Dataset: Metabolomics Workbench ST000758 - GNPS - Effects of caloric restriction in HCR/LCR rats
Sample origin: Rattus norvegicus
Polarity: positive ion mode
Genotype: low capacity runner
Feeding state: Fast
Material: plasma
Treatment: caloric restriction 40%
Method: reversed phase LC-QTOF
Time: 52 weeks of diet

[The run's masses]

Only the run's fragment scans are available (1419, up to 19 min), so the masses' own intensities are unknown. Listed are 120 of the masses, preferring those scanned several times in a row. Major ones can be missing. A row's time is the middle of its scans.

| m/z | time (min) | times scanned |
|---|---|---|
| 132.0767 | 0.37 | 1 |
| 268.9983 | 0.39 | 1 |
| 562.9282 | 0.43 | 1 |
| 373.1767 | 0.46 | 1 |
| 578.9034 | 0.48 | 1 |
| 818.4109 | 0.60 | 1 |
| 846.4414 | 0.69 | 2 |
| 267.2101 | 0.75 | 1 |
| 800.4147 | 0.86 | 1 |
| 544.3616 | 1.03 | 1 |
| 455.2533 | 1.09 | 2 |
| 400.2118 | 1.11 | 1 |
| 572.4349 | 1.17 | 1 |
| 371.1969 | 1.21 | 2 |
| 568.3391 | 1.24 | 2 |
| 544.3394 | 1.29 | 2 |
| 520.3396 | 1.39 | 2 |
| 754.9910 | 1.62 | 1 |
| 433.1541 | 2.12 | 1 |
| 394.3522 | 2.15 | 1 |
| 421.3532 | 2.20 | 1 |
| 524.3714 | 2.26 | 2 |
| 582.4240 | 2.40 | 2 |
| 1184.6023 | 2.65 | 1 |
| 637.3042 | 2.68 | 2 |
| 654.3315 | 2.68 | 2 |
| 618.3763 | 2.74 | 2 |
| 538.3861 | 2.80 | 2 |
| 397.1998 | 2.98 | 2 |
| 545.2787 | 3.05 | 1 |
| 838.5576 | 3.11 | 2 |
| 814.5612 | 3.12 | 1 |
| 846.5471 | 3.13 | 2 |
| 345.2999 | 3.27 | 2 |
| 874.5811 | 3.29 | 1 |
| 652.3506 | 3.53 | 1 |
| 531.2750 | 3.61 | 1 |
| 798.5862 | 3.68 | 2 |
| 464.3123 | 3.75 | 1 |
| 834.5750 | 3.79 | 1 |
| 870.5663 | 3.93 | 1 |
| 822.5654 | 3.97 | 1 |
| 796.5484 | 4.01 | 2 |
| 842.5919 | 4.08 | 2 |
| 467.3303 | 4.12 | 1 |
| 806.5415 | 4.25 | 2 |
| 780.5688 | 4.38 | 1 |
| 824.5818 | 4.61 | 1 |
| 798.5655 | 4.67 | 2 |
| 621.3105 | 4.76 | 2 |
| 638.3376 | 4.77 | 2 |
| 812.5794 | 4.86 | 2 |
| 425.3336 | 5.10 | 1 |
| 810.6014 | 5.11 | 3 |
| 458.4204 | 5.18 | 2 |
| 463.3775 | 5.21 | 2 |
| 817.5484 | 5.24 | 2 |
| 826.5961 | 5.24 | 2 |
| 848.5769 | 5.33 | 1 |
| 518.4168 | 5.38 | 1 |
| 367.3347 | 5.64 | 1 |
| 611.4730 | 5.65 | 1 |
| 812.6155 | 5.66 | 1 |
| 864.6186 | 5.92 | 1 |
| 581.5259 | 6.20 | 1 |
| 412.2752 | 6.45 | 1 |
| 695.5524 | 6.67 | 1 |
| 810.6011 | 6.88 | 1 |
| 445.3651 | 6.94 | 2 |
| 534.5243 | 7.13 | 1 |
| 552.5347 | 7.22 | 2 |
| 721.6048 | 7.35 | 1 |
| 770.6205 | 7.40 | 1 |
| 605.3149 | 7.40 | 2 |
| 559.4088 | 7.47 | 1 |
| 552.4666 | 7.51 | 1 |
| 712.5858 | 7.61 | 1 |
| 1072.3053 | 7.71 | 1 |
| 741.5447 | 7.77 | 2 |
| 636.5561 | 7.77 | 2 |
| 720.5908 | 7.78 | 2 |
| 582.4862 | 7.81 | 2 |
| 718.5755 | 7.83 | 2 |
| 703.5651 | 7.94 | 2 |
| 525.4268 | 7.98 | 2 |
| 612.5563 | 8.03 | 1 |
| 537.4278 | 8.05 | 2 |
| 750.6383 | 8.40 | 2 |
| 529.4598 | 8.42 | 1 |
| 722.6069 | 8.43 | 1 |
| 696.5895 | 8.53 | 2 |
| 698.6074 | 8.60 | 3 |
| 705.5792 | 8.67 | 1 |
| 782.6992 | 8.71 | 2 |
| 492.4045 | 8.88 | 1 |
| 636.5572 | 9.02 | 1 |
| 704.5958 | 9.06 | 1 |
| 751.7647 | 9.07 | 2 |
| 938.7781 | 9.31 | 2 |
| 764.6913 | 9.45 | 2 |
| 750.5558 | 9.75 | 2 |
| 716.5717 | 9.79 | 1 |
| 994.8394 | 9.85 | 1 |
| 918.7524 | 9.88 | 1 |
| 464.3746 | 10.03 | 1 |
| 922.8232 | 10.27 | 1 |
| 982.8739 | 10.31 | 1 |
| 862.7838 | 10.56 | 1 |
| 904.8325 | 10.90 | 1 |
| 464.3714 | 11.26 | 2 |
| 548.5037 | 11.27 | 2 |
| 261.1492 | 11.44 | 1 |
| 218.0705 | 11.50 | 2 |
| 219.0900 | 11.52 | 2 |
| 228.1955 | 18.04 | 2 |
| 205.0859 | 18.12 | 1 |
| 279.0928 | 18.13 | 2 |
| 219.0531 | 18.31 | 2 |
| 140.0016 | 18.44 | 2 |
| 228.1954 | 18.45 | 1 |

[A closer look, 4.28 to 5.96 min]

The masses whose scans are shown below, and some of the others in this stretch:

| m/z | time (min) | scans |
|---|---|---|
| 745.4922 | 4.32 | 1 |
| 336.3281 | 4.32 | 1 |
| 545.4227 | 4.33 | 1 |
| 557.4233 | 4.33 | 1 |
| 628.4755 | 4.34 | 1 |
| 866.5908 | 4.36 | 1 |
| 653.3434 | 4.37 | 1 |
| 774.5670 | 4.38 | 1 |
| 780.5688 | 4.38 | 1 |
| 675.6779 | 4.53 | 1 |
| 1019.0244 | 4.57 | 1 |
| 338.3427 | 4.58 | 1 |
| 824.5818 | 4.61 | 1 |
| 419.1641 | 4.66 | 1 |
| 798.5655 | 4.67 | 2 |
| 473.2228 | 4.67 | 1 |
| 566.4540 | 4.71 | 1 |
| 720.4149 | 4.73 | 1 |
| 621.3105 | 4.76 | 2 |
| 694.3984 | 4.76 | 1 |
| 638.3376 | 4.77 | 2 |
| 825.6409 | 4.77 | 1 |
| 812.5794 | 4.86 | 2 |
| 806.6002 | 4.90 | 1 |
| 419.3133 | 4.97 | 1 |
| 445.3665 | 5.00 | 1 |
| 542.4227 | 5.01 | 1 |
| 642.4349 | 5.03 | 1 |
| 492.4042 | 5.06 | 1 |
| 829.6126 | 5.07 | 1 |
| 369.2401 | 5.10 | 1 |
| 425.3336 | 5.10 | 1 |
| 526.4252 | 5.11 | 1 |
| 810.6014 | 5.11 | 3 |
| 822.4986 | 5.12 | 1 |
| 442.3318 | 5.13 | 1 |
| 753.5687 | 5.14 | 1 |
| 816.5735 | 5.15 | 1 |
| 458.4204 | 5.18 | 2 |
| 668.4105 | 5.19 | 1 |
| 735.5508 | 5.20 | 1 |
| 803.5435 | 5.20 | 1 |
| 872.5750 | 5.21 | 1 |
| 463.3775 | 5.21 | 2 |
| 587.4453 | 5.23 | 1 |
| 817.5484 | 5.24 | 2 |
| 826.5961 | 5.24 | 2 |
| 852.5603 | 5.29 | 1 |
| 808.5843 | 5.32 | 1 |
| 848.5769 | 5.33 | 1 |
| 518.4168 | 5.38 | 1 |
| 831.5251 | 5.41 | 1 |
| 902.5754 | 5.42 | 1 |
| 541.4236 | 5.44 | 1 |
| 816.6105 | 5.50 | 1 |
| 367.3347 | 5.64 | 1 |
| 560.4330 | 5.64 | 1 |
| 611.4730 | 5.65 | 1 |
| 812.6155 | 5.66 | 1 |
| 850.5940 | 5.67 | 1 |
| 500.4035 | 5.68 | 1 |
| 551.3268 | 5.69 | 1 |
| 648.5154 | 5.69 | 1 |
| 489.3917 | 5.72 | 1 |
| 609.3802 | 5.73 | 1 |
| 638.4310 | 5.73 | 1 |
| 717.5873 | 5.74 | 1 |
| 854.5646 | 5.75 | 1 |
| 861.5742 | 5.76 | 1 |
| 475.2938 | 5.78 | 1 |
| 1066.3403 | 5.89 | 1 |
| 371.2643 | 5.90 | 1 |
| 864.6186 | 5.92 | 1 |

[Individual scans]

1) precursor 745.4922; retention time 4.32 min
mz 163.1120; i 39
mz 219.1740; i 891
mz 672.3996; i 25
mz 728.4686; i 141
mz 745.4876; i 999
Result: [M+NH4]+ of C44H61N3O6; best candidate, uncertain: CC(C)(C)c1cc(Cn2c(=O)n(Cc3cc(C(C)(C)C)c(O)c(C(C)(C)C)c3)c(=O)n(Cc3cc(C(C)(C)C)c(O)c(C(C)(C)C)c3)c2=O)ccc1O. Class: Benzene and substituted derivatives.
Possible structures for C44H61N3O6 [M+NH4]+ (probability):
  CC(C)(C)c1cc(Cn2c(=O)n(Cc3cc(C(C)(C)C)c(O)c(C(C)(C)C)c3)c(=O)n(Cc3cc(C(C)(C)C)c(O)c(C(C)(C)C)c3)c2=O)ccc1O (0.67)
  other (0.33)
Peak formulas, by exact mass:
  163.1120 C11H15O+
  219.1740 C15H23O+
  728.4686 C44H62N3O6+ loss of NH3
  745.4876 C44H65N4O6+ (precursor)

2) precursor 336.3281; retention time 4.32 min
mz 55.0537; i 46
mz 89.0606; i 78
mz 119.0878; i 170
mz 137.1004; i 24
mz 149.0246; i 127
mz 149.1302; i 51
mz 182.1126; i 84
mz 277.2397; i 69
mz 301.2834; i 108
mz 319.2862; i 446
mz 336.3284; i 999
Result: Tentative composition C22H42NO+. A better scan would help confirm this.

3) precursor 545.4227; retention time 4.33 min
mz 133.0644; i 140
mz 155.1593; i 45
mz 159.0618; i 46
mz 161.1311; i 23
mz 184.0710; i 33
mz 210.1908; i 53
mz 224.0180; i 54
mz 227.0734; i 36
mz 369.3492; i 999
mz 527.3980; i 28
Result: Tentative composition C34H57O5+. A better scan would help confirm this.

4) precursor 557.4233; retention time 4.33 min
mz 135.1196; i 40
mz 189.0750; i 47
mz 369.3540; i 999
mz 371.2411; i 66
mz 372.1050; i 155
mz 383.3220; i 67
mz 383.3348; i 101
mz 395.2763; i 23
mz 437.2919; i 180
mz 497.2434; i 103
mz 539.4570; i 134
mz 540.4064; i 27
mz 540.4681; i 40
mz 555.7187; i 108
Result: Tentative composition C35H57O5+. A better scan would help confirm this.
Peak formulas, by exact mass:
  189.0750 C8H13O5+
  369.3540 C27H45+

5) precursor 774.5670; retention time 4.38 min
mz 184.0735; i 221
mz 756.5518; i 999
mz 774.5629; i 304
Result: Tentatively the lipid PC 34:2;O (C42H80NO9P, [M+H]+). A better scan would help confirm this.
Peak formulas, by exact mass:
  184.0735 C5H15NO4P+
  756.5518 C42H79NO8P+ loss of H2O
  774.5629 C42H81NO9P+ (precursor)

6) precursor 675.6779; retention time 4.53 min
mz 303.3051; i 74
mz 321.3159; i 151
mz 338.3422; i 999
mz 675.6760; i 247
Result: Composition C44H87N2O2+; not identified further. Class: Fatty Acyls.
Peak formulas, by exact mass:
  303.3051 C22H39+
  321.3159 C22H41O+
  338.3422 C22H44NO+
  675.6760 C44H87N2O2+ (precursor)

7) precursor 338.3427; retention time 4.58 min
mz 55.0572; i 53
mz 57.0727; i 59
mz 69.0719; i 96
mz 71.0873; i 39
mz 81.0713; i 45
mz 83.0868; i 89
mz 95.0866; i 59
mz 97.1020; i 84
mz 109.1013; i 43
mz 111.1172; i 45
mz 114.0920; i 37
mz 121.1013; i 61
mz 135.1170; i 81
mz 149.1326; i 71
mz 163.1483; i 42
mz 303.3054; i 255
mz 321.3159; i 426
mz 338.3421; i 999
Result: Composition C22H44NO+; not identified further. Class: Fatty Acyls.
Peak formulas, by exact mass:
  95.0866 C7H11+
  97.1020 C7H13+
  109.1013 C8H13+
  111.1172 C8H15+
  114.0920 C6H12NO+
  121.1013 C9H13+
  135.1170 C10H15+
  149.1326 C11H17+
  163.1483 C12H19+
  303.3054 C22H39+ loss of H2O + NH3
  321.3159 C22H41O+ loss of NH3
  338.3421 C22H44NO+ (precursor)

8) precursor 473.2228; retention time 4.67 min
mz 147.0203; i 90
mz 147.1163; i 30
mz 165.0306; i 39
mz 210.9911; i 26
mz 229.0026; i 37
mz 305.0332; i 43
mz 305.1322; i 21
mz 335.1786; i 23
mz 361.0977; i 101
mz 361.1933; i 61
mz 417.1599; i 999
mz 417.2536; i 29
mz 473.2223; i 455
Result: Precursor loses C4H8 to 417.1599. Formula candidates: C23H39O6P2+ 0.10. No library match.

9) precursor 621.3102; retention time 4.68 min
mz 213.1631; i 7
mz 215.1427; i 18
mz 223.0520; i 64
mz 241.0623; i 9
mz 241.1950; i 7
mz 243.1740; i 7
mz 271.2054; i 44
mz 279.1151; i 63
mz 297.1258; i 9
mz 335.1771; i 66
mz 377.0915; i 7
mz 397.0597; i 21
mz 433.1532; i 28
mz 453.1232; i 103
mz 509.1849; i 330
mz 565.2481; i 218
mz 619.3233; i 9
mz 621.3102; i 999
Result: Likely formula C33H50O7P2 ([M+H]+, ion C33H51O7P2+). Class: Benzene and substituted derivatives.
Peak formulas, by exact mass:
  215.1427 C15H19O+
  223.0520 C11H12O3P+
  271.2054 C19H27O+
  279.1151 C15H20O3P+
  397.0597 C17H19O7P2+
  433.1532 C19H31O7P2+
  453.1232 C21H27O7P2+
  509.1849 C25H35O7P2+
  565.2481 C29H43O7P2+ loss of C4H8
  621.3102 C33H51O7P2+ (precursor)

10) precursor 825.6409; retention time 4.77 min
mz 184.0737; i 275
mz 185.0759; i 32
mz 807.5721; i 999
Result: Tentative composition C47H88N2O7P+. The selected precursor is its M+2 isotope peak.

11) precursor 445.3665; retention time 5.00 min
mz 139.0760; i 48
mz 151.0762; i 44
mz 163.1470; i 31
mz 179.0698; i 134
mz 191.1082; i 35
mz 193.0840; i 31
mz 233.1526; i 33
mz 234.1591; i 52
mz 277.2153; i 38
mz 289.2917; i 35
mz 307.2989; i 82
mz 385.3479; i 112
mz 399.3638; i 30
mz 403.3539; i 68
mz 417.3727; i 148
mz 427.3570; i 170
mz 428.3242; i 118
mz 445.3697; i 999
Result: Tentative composition C29H49O3+.
Peak formulas, by exact mass:
  139.0760 C8H11O2+
  151.0762 C9H11O2+
  179.0698 C10H11O3+
  233.1526 C15H21O2+
  277.2153 C18H29O2+
  307.2989 C21H39O+
  385.3479 C27H45O+ loss of C2H4O2
  399.3638 C28H47O+ loss of CH2O2
  417.3727 C28H49O2+ loss of CO
  427.3570 C29H47O2+ loss of H2O
  445.3697 C29H49O3+ (precursor)

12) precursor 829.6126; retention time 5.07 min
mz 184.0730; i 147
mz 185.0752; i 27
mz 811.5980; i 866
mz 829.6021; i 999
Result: Tentative composition C46H87NO9P+. The selected precursor is its M+1 isotope peak.

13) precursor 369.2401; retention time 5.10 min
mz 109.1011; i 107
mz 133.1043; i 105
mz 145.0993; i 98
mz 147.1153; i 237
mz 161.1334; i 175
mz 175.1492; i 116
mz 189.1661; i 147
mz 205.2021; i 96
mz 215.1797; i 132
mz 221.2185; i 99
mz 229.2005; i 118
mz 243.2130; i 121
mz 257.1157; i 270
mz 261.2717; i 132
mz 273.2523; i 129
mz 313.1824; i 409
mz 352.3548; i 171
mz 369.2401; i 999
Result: Tentative composition C22H34NaO3+.

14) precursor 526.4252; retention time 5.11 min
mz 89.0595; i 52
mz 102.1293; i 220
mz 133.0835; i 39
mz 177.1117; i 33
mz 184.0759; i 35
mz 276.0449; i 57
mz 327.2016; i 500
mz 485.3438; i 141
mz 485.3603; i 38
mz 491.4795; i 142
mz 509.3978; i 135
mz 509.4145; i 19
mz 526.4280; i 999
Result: Composition C34H56NO3+; not identified further.

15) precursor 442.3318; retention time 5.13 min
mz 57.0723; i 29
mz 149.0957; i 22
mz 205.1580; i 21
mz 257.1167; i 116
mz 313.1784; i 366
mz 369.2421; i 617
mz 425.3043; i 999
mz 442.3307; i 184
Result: Composition C28H44NO3+; not identified further.
Peak formulas, by exact mass:
  257.1167 C16H17O3+
  313.1784 C20H25O3+
  369.2421 C24H33O3+ loss of C4H11N
  425.3043 C28H41O3+ loss of NH3
  442.3307 C28H44NO3+ (precursor)

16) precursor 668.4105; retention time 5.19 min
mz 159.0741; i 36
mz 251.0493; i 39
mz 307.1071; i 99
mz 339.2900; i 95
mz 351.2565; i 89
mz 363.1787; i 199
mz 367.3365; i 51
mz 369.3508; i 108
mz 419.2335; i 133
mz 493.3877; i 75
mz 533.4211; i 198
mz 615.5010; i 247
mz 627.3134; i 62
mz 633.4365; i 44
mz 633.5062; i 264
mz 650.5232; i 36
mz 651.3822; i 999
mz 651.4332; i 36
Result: Formula candidates: C34H58N3O10+ 0.21. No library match.

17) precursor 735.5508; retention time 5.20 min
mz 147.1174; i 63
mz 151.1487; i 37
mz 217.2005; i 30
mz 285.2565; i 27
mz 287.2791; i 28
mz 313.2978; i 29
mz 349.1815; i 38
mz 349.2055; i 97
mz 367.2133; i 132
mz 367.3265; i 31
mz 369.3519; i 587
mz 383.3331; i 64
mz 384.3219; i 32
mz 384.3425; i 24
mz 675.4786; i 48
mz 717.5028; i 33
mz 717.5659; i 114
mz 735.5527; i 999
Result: Fragments with one fitting formula: 151.1487 C11H19+, 147.1174 C11H15+. Formula: undetermined. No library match.

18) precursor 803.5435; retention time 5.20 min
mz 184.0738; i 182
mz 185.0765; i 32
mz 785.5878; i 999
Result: Tentative composition C46H77NO8P+. The selected precursor is its M+1 isotope peak.

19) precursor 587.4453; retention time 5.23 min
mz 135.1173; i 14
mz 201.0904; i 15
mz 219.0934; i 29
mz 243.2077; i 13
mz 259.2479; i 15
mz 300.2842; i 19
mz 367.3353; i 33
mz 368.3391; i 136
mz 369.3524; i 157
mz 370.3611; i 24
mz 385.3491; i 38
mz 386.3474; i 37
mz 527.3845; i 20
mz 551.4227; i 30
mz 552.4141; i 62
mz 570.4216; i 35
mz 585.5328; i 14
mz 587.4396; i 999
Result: Tentative composition C36H60NO5+. The selected precursor is its M+1 isotope peak.

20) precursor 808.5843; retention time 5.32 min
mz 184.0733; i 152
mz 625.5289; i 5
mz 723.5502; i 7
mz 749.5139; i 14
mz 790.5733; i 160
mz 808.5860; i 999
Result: Likely formula C46H82NO8P ([M+H]+, ion C46H83NO8P+). Class: Glycerophospholipids. A better scan would help confirm this.
Peak formulas, by exact mass:
  184.0733 C5H15NO4P+
  749.5139 C43H74O8P+ loss of C3H9N
  790.5733 C46H81NO7P+ loss of H2O
  808.5860 C46H83NO8P+ (precursor)

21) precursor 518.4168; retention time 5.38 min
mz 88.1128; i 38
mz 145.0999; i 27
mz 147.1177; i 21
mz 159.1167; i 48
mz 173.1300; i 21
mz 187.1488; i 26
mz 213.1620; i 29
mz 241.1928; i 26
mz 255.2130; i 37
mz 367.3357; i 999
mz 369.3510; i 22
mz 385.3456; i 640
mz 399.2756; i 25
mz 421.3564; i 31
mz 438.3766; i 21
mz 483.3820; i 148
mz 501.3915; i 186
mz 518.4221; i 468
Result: Likely formula C32H52O4 ([M+NH4]+, ion C32H56NO4+). Class: Steroids and steroid derivatives.
Peak formulas, by exact mass:
  159.1167 C12H15+
  367.3357 C27H43+
  385.3456 C27H45O+
  483.3820 C32H51O3+ loss of H2O + NH3
  501.3915 C32H53O4+ loss of NH3
  518.4221 C32H56NO4+ (precursor)

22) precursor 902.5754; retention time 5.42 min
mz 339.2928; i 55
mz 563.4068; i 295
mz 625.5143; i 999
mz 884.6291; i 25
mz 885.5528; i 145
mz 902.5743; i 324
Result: PI 38:5, C47H81O13P, [M+NH4]+; phosphatidylinositol by its class-specific fragments.
Peak formulas, by exact mass:
  563.4068 C30H60O7P+
  885.5528 C47H82O13P+ loss of NH3
  902.5743 C47H85NO13P+ (precursor)

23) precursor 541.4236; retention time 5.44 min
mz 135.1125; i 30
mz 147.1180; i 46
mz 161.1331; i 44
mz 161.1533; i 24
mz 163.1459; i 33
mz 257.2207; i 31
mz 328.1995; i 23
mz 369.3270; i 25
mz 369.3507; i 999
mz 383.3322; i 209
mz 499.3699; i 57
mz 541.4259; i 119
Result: Composition C35H57O4+; not identified further. Class: Steroids and steroid derivatives.
Peak formulas, by exact mass:
  147.1180 C11H15+
  161.1331 C12H17+
  369.3507 C27H45+
  383.3322 C27H43O+
  541.4259 C35H57O4+ (precursor)

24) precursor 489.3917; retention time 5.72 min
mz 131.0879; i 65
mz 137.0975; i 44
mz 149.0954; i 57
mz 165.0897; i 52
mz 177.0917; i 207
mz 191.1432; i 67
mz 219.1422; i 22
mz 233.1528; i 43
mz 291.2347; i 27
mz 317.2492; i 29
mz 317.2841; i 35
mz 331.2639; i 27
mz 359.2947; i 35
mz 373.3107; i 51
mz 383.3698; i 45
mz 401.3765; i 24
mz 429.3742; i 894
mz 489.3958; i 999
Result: Composition C31H53O4+; not identified further.
Peak formulas, by exact mass:
  149.0954 C10H13O+
  177.0917 C11H13O2+
  191.1432 C13H19O+
  233.1528 C15H21O2+
  373.3107 C25H41O2+
  383.3698 C28H47+
  429.3742 C29H49O2+ loss of C2H4O2
  489.3958 C31H53O4+ (precursor)

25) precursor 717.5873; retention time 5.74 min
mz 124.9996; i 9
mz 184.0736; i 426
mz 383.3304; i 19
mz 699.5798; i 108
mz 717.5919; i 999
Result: Fragments are those of a sphingomyelin. Mass fits SM 35:1;O2, C40H81N2O6P, as [M+H]+. Sum composition; the individual chains are not resolved.
Peak formulas, by exact mass:
  184.0736 C5H15NO4P+
  383.3304 C27H43O+
  699.5798 C40H80N2O5P+ loss of H2O
  717.5919 C40H82N2O6P+ (precursor)

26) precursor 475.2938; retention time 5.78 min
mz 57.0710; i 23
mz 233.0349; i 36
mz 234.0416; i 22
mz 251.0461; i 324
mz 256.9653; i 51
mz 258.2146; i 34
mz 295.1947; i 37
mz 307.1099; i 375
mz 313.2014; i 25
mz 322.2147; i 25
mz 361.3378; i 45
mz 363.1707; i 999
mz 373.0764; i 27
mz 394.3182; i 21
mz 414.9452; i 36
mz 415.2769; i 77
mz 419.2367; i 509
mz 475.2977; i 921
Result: [M+H]+ of C28H43O4P; best candidate, uncertain: bis(2,4-ditert-butylphenyl) hydrogen phosphate, CC(C)(C)c1ccc(OP(=O)(O)Oc2ccc(C(C)(C)C)cc2C(C)(C)C)c(C(C)(C)C)c1. Class: Organic phosphoric acids and derivatives.
Possible structures for C28H43O4P [M+H]+ (probability):
  bis(2,4-ditert-butylphenyl) hydrogen phosphate, CC(C)(C)c1ccc(OP(=O)(O)Oc2ccc(C(C)(C)C)cc2C(C)(C)C)c(C(C)(C)C)c1 (0.57)
  other (0.43)
Peak formulas, by exact mass:
  251.0461 C12H12O4P+
  307.1099 C16H20O4P+
  363.1707 C20H28O4P+
  419.2367 C24H36O4P+ loss of C4H8
  475.2977 C28H44O4P+ (precursor)

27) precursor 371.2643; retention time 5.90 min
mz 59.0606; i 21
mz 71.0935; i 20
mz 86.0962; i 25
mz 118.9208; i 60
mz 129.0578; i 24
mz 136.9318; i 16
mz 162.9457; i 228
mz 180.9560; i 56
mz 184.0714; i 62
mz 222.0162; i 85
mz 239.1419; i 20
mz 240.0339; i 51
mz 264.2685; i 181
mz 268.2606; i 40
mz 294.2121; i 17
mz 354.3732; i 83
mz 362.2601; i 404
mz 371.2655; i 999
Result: Fragments with one fitting formula: 86.0962 C5H12N+, 59.0606 C2H7N2+. Formula: undetermined. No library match.

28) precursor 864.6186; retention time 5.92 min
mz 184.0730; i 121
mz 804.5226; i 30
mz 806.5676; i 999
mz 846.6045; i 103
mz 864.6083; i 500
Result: Tentatively the lipid Hex2Cer 34:1;O2 (C46H87NO13, [M+H]+). The selected precursor is its M+2 isotope peak.

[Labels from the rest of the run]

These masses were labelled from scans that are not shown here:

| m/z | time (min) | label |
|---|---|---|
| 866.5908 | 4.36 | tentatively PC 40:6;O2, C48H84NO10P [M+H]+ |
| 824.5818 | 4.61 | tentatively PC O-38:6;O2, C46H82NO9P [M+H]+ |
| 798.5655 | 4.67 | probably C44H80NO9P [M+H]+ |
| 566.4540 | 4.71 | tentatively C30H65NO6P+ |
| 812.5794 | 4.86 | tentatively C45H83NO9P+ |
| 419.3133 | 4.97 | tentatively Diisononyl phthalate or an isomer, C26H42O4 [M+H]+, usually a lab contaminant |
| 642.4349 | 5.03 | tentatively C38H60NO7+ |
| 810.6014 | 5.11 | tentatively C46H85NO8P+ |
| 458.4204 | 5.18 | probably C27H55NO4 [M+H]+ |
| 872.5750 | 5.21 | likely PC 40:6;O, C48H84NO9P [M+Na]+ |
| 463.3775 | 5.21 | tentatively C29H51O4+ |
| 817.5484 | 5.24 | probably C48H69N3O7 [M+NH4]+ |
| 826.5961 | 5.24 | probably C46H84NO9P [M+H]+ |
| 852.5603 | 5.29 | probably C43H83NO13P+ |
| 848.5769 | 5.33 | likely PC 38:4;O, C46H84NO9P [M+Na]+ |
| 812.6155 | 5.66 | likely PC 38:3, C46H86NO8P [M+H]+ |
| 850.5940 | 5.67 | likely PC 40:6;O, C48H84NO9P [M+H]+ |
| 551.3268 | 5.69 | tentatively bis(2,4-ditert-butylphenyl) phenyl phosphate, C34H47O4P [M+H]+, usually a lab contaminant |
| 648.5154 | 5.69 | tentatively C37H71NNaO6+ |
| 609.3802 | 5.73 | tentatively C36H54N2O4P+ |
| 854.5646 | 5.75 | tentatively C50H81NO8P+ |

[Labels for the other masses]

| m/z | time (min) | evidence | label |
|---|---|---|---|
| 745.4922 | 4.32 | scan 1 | tentatively CC(C)(C)c1cc(Cn2c(=O)n(Cc3cc(C(C)(C)C)c(O)c(C(C)(C)C)c3)c(=O)n(Cc3cc(C(C)(C)C)c(O)c(C(C)(C)C)c3)c2=O)ccc1O, C44H61N3O6 [M+NH4]+, usually a lab contaminant |
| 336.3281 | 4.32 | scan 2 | tentatively C22H42NO+ |
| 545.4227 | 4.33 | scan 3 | tentatively C34H57O5+ |
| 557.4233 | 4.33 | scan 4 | tentatively C35H57O5+ |
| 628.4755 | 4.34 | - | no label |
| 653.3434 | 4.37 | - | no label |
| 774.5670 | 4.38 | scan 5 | tentatively PC 34:2;O, C42H80NO9P [M+H]+ |
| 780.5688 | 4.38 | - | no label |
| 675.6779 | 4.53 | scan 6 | C44H87N2O2+ |
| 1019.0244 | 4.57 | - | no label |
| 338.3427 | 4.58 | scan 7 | C22H44NO+ |
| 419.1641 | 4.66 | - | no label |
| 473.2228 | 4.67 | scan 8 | no label |
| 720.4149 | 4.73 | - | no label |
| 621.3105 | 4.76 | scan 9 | probably C33H50O7P2 [M+H]+ |
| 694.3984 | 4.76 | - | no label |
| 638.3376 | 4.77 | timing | probably [M+NH4]+ of the molecule that gives 621.3105 (C33H50O7P2) |
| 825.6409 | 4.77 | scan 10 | perhaps an isotope peak of C47H88N2O7P+ |
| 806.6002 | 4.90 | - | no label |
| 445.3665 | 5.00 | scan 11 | tentatively C29H49O3+ |
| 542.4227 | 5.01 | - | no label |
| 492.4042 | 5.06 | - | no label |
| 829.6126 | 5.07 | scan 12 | perhaps an isotope peak of C46H87NO9P+ |
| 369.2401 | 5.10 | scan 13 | tentatively C22H34NaO3+ |
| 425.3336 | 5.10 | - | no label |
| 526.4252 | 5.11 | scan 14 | probably C34H56NO3+ |
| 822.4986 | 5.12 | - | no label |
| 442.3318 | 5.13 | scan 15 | C28H44NO3+ |
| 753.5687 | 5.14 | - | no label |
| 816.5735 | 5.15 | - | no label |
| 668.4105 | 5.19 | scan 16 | no label |
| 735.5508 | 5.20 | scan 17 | no label |
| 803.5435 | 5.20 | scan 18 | perhaps an isotope peak of C46H77NO8P+ |
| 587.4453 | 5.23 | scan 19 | perhaps an isotope peak of C36H60NO5+ |
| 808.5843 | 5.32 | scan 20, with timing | probably [M+H-H2O]+ of the molecule that gives 826.5961 (C46H84NO9P) |
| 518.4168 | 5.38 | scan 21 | probably C32H52O4 [M+NH4]+ |
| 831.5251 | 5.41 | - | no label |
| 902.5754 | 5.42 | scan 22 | PI 38:5, C47H81O13P [M+NH4]+ |
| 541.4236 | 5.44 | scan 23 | C35H57O4+ |
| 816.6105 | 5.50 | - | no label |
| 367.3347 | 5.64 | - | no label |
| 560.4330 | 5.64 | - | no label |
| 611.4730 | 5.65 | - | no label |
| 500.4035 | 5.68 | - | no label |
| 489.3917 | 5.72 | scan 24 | C31H53O4+ |
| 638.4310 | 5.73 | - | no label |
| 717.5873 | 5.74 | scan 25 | SM 35:1;O2, C40H81N2O6P [M+H]+ |
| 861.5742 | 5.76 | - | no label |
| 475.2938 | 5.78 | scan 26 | tentatively bis(2,4-ditert-butylphenyl) hydrogen phosphate, C28H43O4P [M+H]+, usually a lab contaminant |
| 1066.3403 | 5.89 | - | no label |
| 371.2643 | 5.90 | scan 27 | no label |
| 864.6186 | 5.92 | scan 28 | perhaps an isotope peak of C46H88NO13+ |

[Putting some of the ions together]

- At 4.76 min, 2 masses probably come from one molecule, C33H50O7P2: 621.3105 [M+H]+ and 638.3376 [M+NH4]+.
- At 5.24 min, 2 masses probably come from one molecule, C46H84NO9P: 826.5961 [M+H]+ and 808.5843 [M+H-H2O]+.